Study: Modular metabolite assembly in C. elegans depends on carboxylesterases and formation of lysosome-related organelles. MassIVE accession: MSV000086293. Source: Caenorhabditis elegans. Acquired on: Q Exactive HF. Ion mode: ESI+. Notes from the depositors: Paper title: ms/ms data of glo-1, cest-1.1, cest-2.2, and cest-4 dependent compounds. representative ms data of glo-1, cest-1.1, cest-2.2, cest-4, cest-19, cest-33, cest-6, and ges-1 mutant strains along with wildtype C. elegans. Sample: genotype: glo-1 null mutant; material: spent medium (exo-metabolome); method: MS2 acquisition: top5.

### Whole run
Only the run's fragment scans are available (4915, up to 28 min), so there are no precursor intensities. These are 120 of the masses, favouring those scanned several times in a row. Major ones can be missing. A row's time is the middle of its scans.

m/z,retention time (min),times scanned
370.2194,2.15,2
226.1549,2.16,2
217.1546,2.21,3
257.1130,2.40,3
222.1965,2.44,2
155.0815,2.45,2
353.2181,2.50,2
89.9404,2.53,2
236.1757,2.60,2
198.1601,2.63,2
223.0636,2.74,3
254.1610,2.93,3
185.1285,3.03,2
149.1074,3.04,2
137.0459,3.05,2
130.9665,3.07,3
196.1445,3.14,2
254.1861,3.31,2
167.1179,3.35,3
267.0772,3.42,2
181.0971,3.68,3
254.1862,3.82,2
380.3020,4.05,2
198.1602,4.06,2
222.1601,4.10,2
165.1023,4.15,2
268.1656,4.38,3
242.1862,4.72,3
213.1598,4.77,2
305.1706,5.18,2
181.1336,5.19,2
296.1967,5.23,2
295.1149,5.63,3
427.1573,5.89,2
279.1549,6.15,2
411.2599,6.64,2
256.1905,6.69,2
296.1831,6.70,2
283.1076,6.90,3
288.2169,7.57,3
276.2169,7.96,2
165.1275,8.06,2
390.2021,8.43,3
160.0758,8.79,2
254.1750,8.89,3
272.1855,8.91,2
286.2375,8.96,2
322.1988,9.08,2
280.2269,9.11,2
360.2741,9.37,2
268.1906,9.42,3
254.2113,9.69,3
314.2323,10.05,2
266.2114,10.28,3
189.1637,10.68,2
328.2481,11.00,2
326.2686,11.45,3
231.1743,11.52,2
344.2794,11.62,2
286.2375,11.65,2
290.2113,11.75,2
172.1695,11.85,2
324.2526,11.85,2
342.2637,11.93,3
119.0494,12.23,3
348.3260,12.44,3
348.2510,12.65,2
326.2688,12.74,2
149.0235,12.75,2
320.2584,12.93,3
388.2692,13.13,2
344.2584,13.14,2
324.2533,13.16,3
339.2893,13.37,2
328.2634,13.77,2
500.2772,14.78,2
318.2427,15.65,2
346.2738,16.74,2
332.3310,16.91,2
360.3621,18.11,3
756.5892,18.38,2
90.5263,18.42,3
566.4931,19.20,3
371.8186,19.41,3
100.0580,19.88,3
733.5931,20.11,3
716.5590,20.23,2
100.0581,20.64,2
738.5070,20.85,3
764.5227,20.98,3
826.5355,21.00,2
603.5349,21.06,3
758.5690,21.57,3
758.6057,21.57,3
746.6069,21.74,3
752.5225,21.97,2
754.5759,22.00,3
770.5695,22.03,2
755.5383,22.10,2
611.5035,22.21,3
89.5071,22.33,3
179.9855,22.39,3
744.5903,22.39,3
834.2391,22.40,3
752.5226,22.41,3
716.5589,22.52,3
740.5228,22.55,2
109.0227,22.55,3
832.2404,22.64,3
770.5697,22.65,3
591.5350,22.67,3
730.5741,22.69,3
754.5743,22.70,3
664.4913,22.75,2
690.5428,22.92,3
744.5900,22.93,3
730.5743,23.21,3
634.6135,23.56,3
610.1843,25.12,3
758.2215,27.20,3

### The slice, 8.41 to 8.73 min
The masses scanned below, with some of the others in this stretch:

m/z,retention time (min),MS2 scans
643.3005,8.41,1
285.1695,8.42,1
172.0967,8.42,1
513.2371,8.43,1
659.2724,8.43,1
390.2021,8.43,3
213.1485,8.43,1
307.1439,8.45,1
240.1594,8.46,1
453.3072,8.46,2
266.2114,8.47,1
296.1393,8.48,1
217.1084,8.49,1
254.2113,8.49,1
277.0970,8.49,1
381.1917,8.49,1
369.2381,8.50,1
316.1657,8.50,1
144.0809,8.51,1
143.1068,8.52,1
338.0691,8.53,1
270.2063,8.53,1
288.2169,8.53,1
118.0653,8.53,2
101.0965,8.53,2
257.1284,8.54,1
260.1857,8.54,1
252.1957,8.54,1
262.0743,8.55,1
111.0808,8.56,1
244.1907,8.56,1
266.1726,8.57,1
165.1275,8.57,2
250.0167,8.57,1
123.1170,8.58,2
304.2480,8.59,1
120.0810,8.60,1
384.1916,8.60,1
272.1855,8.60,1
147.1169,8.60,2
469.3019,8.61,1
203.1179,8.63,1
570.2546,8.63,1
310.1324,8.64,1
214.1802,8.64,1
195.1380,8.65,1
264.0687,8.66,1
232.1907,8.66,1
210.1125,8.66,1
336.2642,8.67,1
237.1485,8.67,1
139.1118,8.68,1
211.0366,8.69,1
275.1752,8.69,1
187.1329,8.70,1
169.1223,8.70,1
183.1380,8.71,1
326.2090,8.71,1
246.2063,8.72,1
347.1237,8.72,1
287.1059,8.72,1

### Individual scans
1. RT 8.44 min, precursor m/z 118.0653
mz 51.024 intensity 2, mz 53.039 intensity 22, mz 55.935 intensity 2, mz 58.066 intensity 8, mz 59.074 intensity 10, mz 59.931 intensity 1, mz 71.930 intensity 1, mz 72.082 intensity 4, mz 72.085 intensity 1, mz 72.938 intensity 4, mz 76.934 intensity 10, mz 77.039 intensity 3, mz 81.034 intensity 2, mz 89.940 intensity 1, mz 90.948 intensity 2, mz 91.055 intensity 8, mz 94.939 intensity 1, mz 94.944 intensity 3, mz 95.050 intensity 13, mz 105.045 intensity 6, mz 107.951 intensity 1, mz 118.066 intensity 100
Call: Ion formula C8H8N+; adduct and structure open.

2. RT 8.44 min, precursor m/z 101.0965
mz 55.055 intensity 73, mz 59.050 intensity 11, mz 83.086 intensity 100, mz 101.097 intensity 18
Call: Likely formula C6H12O ([M+H]+, ion C6H13O+).
Peak assignments: 101.097 = C6H13O+ precursor; 83.086 = C6H11+ (loss of H2O); 59.050 = C3H7O+ (loss of C3H6); 55.055 = C4H7+ (loss of C2H6O)
Candidates for C6H12O [M+H]+, with the chance of each: Ethyl isopropyl ketone, CCC(=O)C(C)C (0.12); Methyl isobutyl ketone, CC(=O)CC(C)C (0.03); none of these (0.85)

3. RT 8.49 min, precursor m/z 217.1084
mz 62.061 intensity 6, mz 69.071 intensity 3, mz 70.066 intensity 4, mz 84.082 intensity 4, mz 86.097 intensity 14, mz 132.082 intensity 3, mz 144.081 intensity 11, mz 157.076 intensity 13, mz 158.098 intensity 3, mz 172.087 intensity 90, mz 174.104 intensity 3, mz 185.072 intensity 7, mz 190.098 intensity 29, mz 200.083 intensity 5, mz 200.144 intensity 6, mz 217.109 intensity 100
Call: Likely formula C11H12N4O ([M+H]+, ion C11H13N4O+).
Peak assignments: 217.109 = C11H13N4O+ precursor; 200.083 = C11H10N3O+ (loss of NH3); 190.098 = C10H12N3O+ (loss of HCN); 172.087 = C10H10N3+ (loss of CH3NO); 157.076 = C10H9N2+ (loss of CH4N2O); 144.081 = C10H10N+ (loss of CH3N3O); 84.082 = C5H10N+ (loss of C6H3N3O); 70.066 = C4H8N+ (loss of C7H5N3O); 62.061 = C2H8NO+ (loss of C9H5N3)

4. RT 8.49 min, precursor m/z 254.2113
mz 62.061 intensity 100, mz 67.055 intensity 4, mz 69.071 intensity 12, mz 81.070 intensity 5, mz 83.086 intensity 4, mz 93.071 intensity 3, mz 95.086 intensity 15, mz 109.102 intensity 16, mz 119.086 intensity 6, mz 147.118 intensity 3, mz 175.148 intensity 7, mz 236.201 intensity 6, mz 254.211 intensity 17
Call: Level 3: NAE 13:2 | C15H27NO2 | [M+H]+. The chain is known only by its carbons and double bonds.
Peak assignments: 254.211 = C15H28NO2+ precursor; 236.201 = C15H26NO+ (loss of H2O); 175.148 = C13H19+; 119.086 = C9H11+; 109.102 = C8H13+ (loss of C7H15NO2); 95.086 = C7H11+ (loss of C8H17NO2); 81.070 = C6H9+ (loss of C9H19NO2); 69.071 = C5H9+ (loss of C10H19NO2); 67.055 = C5H7+ (loss of C10H21NO2); 62.061 = C2H8NO+ (loss of C13H20O)

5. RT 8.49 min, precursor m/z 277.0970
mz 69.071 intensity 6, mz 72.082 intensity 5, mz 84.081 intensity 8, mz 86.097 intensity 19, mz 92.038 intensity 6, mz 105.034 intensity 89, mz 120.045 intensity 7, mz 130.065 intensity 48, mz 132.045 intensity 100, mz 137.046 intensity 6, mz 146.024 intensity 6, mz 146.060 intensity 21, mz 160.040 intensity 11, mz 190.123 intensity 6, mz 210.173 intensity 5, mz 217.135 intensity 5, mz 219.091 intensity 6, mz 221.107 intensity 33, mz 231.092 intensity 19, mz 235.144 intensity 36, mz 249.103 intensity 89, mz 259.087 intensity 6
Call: Likely formula C17H12N2O2 ([M+H]+, ion C17H13N2O2+).
Peak assignments: 259.087 = C17H11N2O+ (loss of H2O); 249.103 = C16H13N2O+ (loss of CO); 231.092 = C16H11N2+ (loss of CH2O2); 221.107 = C15H13N2+ (loss of C2O2); 160.040 = C9H6NO2+ (loss of C8H7N); 146.060 = C9H8NO+ (loss of C8H5NO); 132.045 = C8H6NO+ (loss of C9H7NO); 130.065 = C9H8N+ (loss of C8H5NO2); 120.045 = C7H6NO+ (loss of C10H7NO); 105.034 = C7H5O+ (loss of C10H8N2O)
Candidates for C17H12N2O2 [M+H]+, with the chance of each: 1H-indol-3-yl 1H-indole-2-carboxylate, O=C(Oc1c[nH]c2ccccc12)c1cc2ccccc2[nH]1 (0.09); O=C1C(=O)N(Cc2c[nH]c3ccccc23)c2ccccc21 (in silico) (0.06); 1H-indol-3-yl 1H-indole-3-carboxylate, O=C(Oc1c[nH]c2ccccc12)c1c[nH]c2ccccc12 (0.03); none of these (0.82)

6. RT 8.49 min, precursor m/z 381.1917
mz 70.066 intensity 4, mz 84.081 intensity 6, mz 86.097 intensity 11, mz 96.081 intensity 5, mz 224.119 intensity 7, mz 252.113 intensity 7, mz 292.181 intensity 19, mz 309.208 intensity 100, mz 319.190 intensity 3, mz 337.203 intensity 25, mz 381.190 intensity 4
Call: Losses from the precursor: CO2 to 337.203. By mass alone: 86.097 C5H12N+, 84.081 C5H10N+.

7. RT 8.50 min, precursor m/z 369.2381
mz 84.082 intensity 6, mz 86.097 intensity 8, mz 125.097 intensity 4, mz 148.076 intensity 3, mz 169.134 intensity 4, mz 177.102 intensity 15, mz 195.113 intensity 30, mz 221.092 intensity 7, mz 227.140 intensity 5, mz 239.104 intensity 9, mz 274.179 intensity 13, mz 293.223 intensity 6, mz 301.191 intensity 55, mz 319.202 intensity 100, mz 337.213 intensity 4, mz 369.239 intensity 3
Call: Ion formula probably C19H33N2O5+.

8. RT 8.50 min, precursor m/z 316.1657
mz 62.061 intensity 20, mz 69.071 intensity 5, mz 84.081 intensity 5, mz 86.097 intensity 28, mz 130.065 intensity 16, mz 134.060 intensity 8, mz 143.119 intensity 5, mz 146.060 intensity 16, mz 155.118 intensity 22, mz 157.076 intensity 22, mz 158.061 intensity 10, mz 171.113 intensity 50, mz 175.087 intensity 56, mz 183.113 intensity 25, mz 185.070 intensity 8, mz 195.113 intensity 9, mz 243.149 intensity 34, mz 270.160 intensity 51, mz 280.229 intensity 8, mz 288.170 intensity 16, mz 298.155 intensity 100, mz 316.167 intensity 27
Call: [M+H]+ of C17H21N3O3; a weak lead is CC(C)CC1NC(=O)C2CC3(O)c4ccccc4NC3N2C1=O or something close to it. Likely class: Indoles and derivatives.
Peak assignments: 316.167 = C17H22N3O3+ precursor; 243.149 = C15H19N2O+ (loss of C2H3NO2); 195.113 = C10H15N2O2+ (loss of C7H7NO); 183.113 = C9H15N2O2+ (loss of C8H7NO); 175.087 = C10H11N2O+ (loss of C7H11NO2); 171.113 = C8H15N2O2+ (loss of C9H7NO); 158.061 = C10H8NO+ (loss of C7H14N2O2); 157.076 = C10H9N2+ (loss of C7H13NO3); 155.118 = C8H15N2O+ (loss of C9H7NO2); 146.060 = C9H8NO+ (loss of C8H14N2O2); 143.119 = C7H15N2O+ (loss of C10H7NO2); 134.060 = C8H8NO+ (loss of C9H14N2O2); 130.065 = C9H8N+ (loss of C8H14N2O3); 86.097 = C5H12N+; 84.081 = C5H10N+; 69.071 = C5H9+; 62.061 = C2H8NO+

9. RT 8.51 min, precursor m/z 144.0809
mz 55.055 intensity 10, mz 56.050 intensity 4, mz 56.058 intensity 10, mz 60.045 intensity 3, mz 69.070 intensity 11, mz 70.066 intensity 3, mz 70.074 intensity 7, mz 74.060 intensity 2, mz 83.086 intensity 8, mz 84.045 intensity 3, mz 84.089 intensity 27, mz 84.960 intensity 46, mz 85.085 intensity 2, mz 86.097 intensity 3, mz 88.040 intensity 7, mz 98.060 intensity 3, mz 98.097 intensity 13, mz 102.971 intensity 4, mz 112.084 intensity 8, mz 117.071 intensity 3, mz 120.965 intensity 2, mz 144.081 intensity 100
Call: Ion formula C10H10N+; adduct and structure open. May be an in-source fragment.

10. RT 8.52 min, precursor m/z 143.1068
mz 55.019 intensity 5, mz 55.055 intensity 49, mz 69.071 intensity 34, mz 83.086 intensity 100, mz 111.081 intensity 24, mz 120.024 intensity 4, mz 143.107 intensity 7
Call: Ion formula C8H15O2+; adduct and structure open.
Peak assignments: 143.107 = C8H15O2+ precursor; 111.081 = C7H11O+ (loss of CH4O); 83.086 = C6H11+ (loss of C2H4O2); 69.071 = C5H9+ (loss of C3H6O2); 55.055 = C4H7+ (loss of C4H8O2); 55.019 = C3H3O+ (loss of C5H12O)

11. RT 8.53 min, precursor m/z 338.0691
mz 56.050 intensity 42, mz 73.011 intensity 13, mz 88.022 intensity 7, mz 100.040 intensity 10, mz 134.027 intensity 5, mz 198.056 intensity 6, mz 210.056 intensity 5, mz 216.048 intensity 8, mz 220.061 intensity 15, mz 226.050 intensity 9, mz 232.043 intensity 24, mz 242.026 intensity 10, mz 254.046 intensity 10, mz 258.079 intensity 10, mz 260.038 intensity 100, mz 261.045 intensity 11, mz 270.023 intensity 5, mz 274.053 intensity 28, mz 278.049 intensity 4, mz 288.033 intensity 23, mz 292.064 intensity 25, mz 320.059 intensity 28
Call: Likely formula C15H15NO6S ([M+H]+, ion C15H16NO6S+).
Peak assignments: 320.059 = C15H14NO5S+ (loss of H2O); 278.049 = C13H12NO4S+ (loss of C2H4O2); 270.023 = C14H8NO3S+; 260.038 = C13H10NO3S+ (loss of C2H6O3); 254.046 = C14H8NO4+; 232.043 = C12H10NO2S+ (loss of C3H6O4); 220.061 = C11H10NO4+ (loss of C4H6O2S); 216.048 = C12H10NOS+ (loss of C3H6O5); 210.056 = C13H8NO2+; 198.056 = C12H8NO2+ (loss of C3H8O4S); 134.027 = C4H8NO2S+; 100.040 = C4H6NO2+; 88.022 = C3H6NS+; 73.011 = C3H5S+; 56.050 = C3H6N+

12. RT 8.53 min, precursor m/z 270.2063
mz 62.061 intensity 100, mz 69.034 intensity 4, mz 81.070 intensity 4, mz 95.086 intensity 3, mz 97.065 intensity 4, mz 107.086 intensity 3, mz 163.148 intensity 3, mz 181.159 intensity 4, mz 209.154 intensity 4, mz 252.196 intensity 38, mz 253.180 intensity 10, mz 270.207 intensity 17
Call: Ion formula C15H28NO3+; adduct and structure open. Likely class: Organonitrogen compounds.
Peak assignments: 270.207 = C15H28NO3+ precursor; 181.159 = C12H21O+ (loss of C3H7NO2); 81.070 = C6H9+ (loss of C9H19NO3); 62.061 = C2H8NO+

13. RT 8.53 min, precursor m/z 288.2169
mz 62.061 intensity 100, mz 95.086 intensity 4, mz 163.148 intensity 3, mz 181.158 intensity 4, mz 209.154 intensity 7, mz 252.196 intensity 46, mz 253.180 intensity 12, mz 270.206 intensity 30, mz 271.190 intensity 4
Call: Ion formula C15H30NO4+; adduct and structure open.
Peak assignments: 209.154 = C13H21O2+; 62.061 = C2H8NO+

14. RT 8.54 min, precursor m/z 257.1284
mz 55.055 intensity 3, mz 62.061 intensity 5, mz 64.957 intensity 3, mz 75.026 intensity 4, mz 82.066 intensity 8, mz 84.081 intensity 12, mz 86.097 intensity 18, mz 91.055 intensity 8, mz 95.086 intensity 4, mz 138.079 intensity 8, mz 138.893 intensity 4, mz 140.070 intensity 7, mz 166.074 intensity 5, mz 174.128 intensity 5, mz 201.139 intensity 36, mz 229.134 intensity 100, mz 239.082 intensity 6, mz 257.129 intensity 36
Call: Ion formula C15H17N2O2+; adduct and structure open. Likely class: Carboxylic acids and derivatives.
Peak assignments: 257.129 = C15H17N2O2+ precursor; 229.134 = C14H17N2O+ (loss of CO); 201.139 = C13H17N2+ (loss of C2O2); 174.128 = C12H16N+ (loss of C3HNO2); 91.055 = C7H7+ (loss of C8H10N2O2); 86.097 = C5H12N+ (loss of C10H5NO2); 84.081 = C5H10N+ (loss of C10H7NO2); 82.066 = C5H8N+ (loss of C10H9NO2); 62.061 = C2H8NO+ (loss of C13H9NO)

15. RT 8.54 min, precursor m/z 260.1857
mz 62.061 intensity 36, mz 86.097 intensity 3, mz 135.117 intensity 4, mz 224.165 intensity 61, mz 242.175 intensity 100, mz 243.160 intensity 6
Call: Ion formula C13H26NO4+; adduct and structure open.
Peak assignments: 243.160 = C13H23O4+ (loss of NH3); 242.175 = C13H24NO3+ (loss of H2O); 224.165 = C13H22NO2+ (loss of 2 H2O); 135.117 = C10H15+; 62.061 = C2H8NO+ (loss of C11H18O3)

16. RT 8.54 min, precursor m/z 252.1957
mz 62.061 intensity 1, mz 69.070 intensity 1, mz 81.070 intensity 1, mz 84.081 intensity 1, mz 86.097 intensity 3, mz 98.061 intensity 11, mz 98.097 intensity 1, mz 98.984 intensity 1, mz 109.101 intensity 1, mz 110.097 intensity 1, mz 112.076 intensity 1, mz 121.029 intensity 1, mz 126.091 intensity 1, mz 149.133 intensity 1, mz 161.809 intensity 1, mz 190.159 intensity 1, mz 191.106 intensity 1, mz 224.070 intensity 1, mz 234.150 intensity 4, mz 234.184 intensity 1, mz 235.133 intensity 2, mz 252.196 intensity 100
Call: Ion formula C15H26NO2+; adduct and structure open.
Peak assignments: 252.196 = C15H26NO2+ precursor; 190.159 = C13H20N+ (loss of C2H6O2); 149.133 = C11H17+ (loss of C4H9NO2); 126.091 = C7H12NO+ (loss of C8H14O); 121.029 = C7H5O2+; 112.076 = C6H10NO+ (loss of C9H16O); 110.097 = C7H12N+ (loss of C8H14O2); 109.101 = C8H13+ (loss of C7H13NO2); 98.097 = C6H12N+ (loss of C9H14O2); 98.061 = C5H8NO+ (loss of C10H18O); 86.097 = C5H12N+ (loss of C10H14O2); 84.081 = C5H10N+ (loss of C10H16O2); 81.070 = C6H9+ (loss of C9H17NO2); 69.070 = C5H9+ (loss of C10H17NO2); 62.061 = C2H8NO+ (loss of C13H18O)

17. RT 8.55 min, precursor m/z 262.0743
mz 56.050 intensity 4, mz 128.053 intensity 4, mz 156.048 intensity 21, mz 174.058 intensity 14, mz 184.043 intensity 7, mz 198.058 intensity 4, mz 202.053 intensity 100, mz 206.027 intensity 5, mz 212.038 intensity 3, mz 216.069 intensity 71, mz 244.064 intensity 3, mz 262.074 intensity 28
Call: Ion formula C10H16NO5S+; adduct and structure open. Likely class: Carboxylic acids and derivatives.
Peak assignments: 262.074 = C10H16NO5S+ precursor; 216.069 = C9H14NO3S+ (loss of CH2O2); 202.053 = C8H12NO3S+ (loss of C2H4O2); 184.043 = C8H10NO2S+ (loss of C2H6O3); 174.058 = C7H12NO2S+ (loss of C3H4O3); 156.048 = C7H10NOS+ (loss of C3H6O4); 56.050 = C3H6N+

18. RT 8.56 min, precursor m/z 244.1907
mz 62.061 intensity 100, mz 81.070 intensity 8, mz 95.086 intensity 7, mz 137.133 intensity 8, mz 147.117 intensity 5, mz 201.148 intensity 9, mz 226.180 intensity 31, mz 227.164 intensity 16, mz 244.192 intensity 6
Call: Likely formula C13H25NO3 ([M+H]+, ion C13H26NO3+). Likely class: Organonitrogen compounds.
Peak assignments: 244.192 = C13H26NO3+ precursor; 227.164 = C13H23O3+ (loss of NH3); 226.180 = C13H24NO2+ (loss of H2O); 201.148 = C11H21O3+ (loss of C2H5N); 147.117 = C11H15+; 137.133 = C10H17+ (loss of C3H9NO3); 95.086 = C7H11+ (loss of C6H15NO3); 81.070 = C6H9+ (loss of C7H17NO3); 62.061 = C2H8NO+ (loss of C11H18O2)
Candidates for C13H25NO3 [M+H]+, with the chance of each: CC(=O)CCCCCCCCC(=O)NCCO (in silico) (0.13); none of these (0.87)

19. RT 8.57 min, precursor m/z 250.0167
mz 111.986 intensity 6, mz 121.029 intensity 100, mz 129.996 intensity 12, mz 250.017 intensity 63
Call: Likely formula C11H7NO4S ([M+H]+, ion C11H8NO4S+).
Peak assignments: 250.017 = C11H8NO4S+ precursor; 129.996 = C4H4NO2S+ (loss of C7H4O2); 121.029 = C7H5O2+ (loss of C4H3NO2S); 111.986 = C4H2NOS+ (loss of C7H6O3)
Candidates for C11H7NO4S [M+H]+, with the chance of each: O=C(O)c1csc(C(=O)c2ccc(O)cc2)n1 (in silico) (0.08); O=C(O)c1csc(C(=O)c2ccccc2O)n1 (in silico) (0.04); none of these (0.88)

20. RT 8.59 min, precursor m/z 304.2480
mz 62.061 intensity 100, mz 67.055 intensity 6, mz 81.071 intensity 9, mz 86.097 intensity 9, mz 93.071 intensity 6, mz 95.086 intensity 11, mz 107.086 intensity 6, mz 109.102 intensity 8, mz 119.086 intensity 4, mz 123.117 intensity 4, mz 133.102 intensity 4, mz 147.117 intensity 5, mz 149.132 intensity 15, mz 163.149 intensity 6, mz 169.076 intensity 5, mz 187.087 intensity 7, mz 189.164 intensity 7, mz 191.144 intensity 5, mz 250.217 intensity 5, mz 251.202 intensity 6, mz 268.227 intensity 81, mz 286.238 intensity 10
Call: Likely formula C16H33NO4 ([M+H]+, ion C16H34NO4+).
Peak assignments: 286.238 = C16H32NO3+ (loss of H2O); 251.202 = C16H27O2+ (loss of 2 H2O + NH3); 191.144 = C13H19O+; 189.164 = C14H21+; 163.149 = C12H19+; 147.117 = C11H15+; 123.117 = C9H15+; 109.102 = C8H13+; 107.086 = C8H11+; 95.086 = C7H11+; 93.071 = C7H9+; 86.097 = C5H12N+; 81.071 = C6H9+; 67.055 = C5H7+; 62.061 = C2H8NO+

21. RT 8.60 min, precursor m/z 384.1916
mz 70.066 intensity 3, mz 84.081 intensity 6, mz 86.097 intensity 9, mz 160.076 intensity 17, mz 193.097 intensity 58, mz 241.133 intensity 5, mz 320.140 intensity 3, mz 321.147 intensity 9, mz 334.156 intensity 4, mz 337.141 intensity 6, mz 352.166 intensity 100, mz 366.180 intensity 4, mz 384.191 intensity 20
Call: Likely formula C21H25N3O4 ([M+H]+, ion C21H26N3O4+).

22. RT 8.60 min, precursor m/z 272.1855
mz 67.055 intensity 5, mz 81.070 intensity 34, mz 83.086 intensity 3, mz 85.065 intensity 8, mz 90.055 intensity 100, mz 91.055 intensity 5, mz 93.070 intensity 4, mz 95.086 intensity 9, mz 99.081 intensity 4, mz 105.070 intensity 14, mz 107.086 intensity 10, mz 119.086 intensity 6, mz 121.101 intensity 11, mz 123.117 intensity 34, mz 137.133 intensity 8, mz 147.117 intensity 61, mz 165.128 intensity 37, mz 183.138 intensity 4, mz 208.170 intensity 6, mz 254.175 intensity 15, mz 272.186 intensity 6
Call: Likely formula C14H25NO4 ([M+H]+, ion C14H26NO4+). Likely class: Carboxylic acids and derivatives.
Peak assignments: 272.186 = C14H26NO4+ precursor; 208.170 = C13H22NO+ (loss of CH2O2 + H2O); 183.138 = C11H19O2+ (loss of C3H7NO2); 165.128 = C11H17O+ (loss of C3H9NO3); 147.117 = C11H15+; 137.133 = C10H17+ (loss of C4H9NO4); 123.117 = C9H15+ (loss of C5H11NO4); 121.101 = C9H13+ (loss of C5H13NO4); 119.086 = C9H11+; 107.086 = C8H11+ (loss of C6H15NO4); 105.070 = C8H9+; 99.081 = C6H11O+ (loss of C8H15NO3); 95.086 = C7H11+ (loss of C7H15NO4); 91.055 = C7H7+; 90.055 = C3H8NO2+ (loss of C11H18O2); 85.065 = C5H9O+ (loss of C9H17NO3); 81.070 = C6H9+ (loss of C8H17NO4); 67.055 = C5H7+

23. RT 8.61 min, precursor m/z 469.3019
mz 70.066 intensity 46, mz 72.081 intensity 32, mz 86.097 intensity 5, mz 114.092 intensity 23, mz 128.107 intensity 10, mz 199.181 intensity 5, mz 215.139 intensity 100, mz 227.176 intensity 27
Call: Ion formula C23H41N4O6+; adduct and structure open.
Peak assignments: 227.176 = C12H23N2O2+; 215.139 = C10H19N2O3+; 199.181 = C11H23N2O+; 128.107 = C7H14NO+; 114.092 = C6H12NO+; 86.097 = C5H12N+; 72.081 = C4H10N+; 70.066 = C4H8N+

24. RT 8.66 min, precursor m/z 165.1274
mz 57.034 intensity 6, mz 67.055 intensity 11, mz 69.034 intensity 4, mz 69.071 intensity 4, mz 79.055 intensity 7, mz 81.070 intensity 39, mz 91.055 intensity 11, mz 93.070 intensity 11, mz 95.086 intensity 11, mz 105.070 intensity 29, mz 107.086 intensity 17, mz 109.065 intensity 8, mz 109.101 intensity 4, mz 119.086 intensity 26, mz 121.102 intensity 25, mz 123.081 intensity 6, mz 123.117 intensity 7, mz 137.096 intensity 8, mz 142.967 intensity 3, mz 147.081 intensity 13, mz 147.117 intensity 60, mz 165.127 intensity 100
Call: Ion formula C11H17O+; adduct and structure open. Likely class: Organooxygen compounds.
Peak assignments: 165.127 = C11H17O+ precursor; 147.117 = C11H15+ (loss of H2O); 137.096 = C9H13O+ (loss of C2H4); 123.117 = C9H15+ (loss of C2H2O); 123.081 = C8H11O+ (loss of C3H6); 121.102 = C9H13+ (loss of C2H4O); 119.086 = C9H11+ (loss of C2H6O); 109.101 = C8H13+ (loss of C3H4O); 109.065 = C7H9O+ (loss of C4H8); 107.086 = C8H11+ (loss of C3H6O); 105.070 = C8H9+ (loss of C3H8O); 95.086 = C7H11+ (loss of C4H6O); 93.070 = C7H9+ (loss of C4H8O); 91.055 = C7H7+ (loss of C4H10O); 81.070 = C6H9+ (loss of C5H8O); 79.055 = C6H7+ (loss of C5H10O); 69.071 = C5H9+ (loss of C6H8O); 69.034 = C4H5O+ (loss of C7H12); 67.055 = C5H7+ (loss of C6H10O); 57.034 = C3H5O+ (loss of C8H12)

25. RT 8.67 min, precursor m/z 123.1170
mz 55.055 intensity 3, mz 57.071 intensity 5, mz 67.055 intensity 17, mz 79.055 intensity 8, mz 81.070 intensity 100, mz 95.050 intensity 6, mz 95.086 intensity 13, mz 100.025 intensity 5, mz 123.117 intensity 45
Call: Ion formula C9H15+; adduct and structure open.
Peak assignments: 123.117 = C9H15+ precursor; 95.086 = C7H11+ (loss of C2H4); 81.070 = C6H9+ (loss of C3H6); 79.055 = C6H7+ (loss of C3H8); 67.055 = C5H7+ (loss of C4H8); 57.071 = C4H9+ (loss of C5H6)

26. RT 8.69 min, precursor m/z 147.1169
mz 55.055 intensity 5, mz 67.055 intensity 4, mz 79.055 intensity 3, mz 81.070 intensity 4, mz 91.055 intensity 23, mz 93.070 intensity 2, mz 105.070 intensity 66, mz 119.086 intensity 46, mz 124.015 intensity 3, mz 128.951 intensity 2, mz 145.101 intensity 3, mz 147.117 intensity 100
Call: Ion formula C11H15+; adduct and structure open.
Peak assignments: 147.117 = C11H15+ precursor; 119.086 = C9H11+ (loss of C2H4); 105.070 = C8H9+ (loss of C3H6); 91.055 = C7H7+ (loss of C4H8); 81.070 = C6H9+ (loss of C5H6); 67.055 = C5H7+ (loss of C6H8); 55.055 = C4H7+ (loss of C7H8)

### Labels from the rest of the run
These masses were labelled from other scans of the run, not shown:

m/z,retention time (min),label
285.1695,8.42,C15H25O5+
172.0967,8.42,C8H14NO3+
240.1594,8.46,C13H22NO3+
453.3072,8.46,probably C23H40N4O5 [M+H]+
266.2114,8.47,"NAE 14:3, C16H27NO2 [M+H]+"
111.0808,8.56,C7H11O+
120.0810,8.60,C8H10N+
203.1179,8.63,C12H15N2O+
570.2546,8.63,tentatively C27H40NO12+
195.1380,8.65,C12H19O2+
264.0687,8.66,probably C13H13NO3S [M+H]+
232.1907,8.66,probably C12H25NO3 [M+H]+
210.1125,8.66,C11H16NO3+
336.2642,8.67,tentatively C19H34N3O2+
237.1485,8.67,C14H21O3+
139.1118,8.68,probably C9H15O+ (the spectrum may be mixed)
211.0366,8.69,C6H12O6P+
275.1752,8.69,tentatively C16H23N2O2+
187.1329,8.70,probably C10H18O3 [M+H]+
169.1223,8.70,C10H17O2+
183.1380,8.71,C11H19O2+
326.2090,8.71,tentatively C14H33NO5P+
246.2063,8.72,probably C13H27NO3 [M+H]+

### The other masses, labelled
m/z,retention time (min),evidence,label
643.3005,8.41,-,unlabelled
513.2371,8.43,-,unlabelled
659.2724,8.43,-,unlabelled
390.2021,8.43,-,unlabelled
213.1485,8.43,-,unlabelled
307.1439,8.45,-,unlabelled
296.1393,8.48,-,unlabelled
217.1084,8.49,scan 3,probably C11H12N4O [M+H]+
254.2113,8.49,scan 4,"NAE 13:2, C15H27NO2 [M+H]+"
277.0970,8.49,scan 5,probably C17H12N2O2 [M+H]+
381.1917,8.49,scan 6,unlabelled
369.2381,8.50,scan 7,tentatively C19H33N2O5+
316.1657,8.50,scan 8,"tentatively CC(C)CC1NC(=O)C2CC3(O)c4ccccc4NC3N2C1=O or an isomer, C17H21N3O3 [M+H]+"
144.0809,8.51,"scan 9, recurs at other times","probably C10H10N+ (perhaps background, or a peak's tail)"
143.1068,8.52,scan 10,C8H15O2+
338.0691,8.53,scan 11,probably C15H15NO6S [M+H]+
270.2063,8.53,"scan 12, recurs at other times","C15H28NO3+ (perhaps background, or a peak's tail)"
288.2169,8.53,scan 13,C15H30NO4+
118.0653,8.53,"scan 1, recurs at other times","probably C8H8N+ (perhaps background, or a peak's tail)"
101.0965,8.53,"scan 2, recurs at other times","probably C6H12O [M+H]+ (perhaps background, or a peak's tail)"
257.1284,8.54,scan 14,C15H17N2O2+
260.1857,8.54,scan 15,C13H26NO4+
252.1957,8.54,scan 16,C15H26NO2+
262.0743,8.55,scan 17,C10H16NO5S+
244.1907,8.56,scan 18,probably C13H25NO3 [M+H]+
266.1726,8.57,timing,probably [M+Na]+ of the molecule that gives 244.1907 (C13H25NO3)
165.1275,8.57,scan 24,C11H17O+
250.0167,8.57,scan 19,probably C11H7NO4S [M+H]+
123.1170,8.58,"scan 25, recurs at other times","C9H15+ (perhaps background, or a peak's tail)"
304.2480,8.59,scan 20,probably C16H33NO4 [M+H]+
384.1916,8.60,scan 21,probably C21H25N3O4 [M+H]+
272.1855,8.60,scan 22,probably C14H25NO4 [M+H]+
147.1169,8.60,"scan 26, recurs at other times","C11H15+ (perhaps background, or a peak's tail)"
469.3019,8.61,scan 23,C23H41N4O6+
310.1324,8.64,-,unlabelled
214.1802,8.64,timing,probably [M+H-H2O]+ of the molecule that gives 232.1907 (C12H25NO3)
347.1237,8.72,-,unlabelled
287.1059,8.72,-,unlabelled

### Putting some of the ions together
- At 8.56 min, 2 masses probably come from one molecule, C13H25NO3: 244.1907 [M+H]+ and 266.1726 [M+Na]+.
- At 8.66 min, 2 masses probably come from one molecule, C12H25NO3: 232.1907 [M+H]+ and 214.1802 [M+H-H2O]+.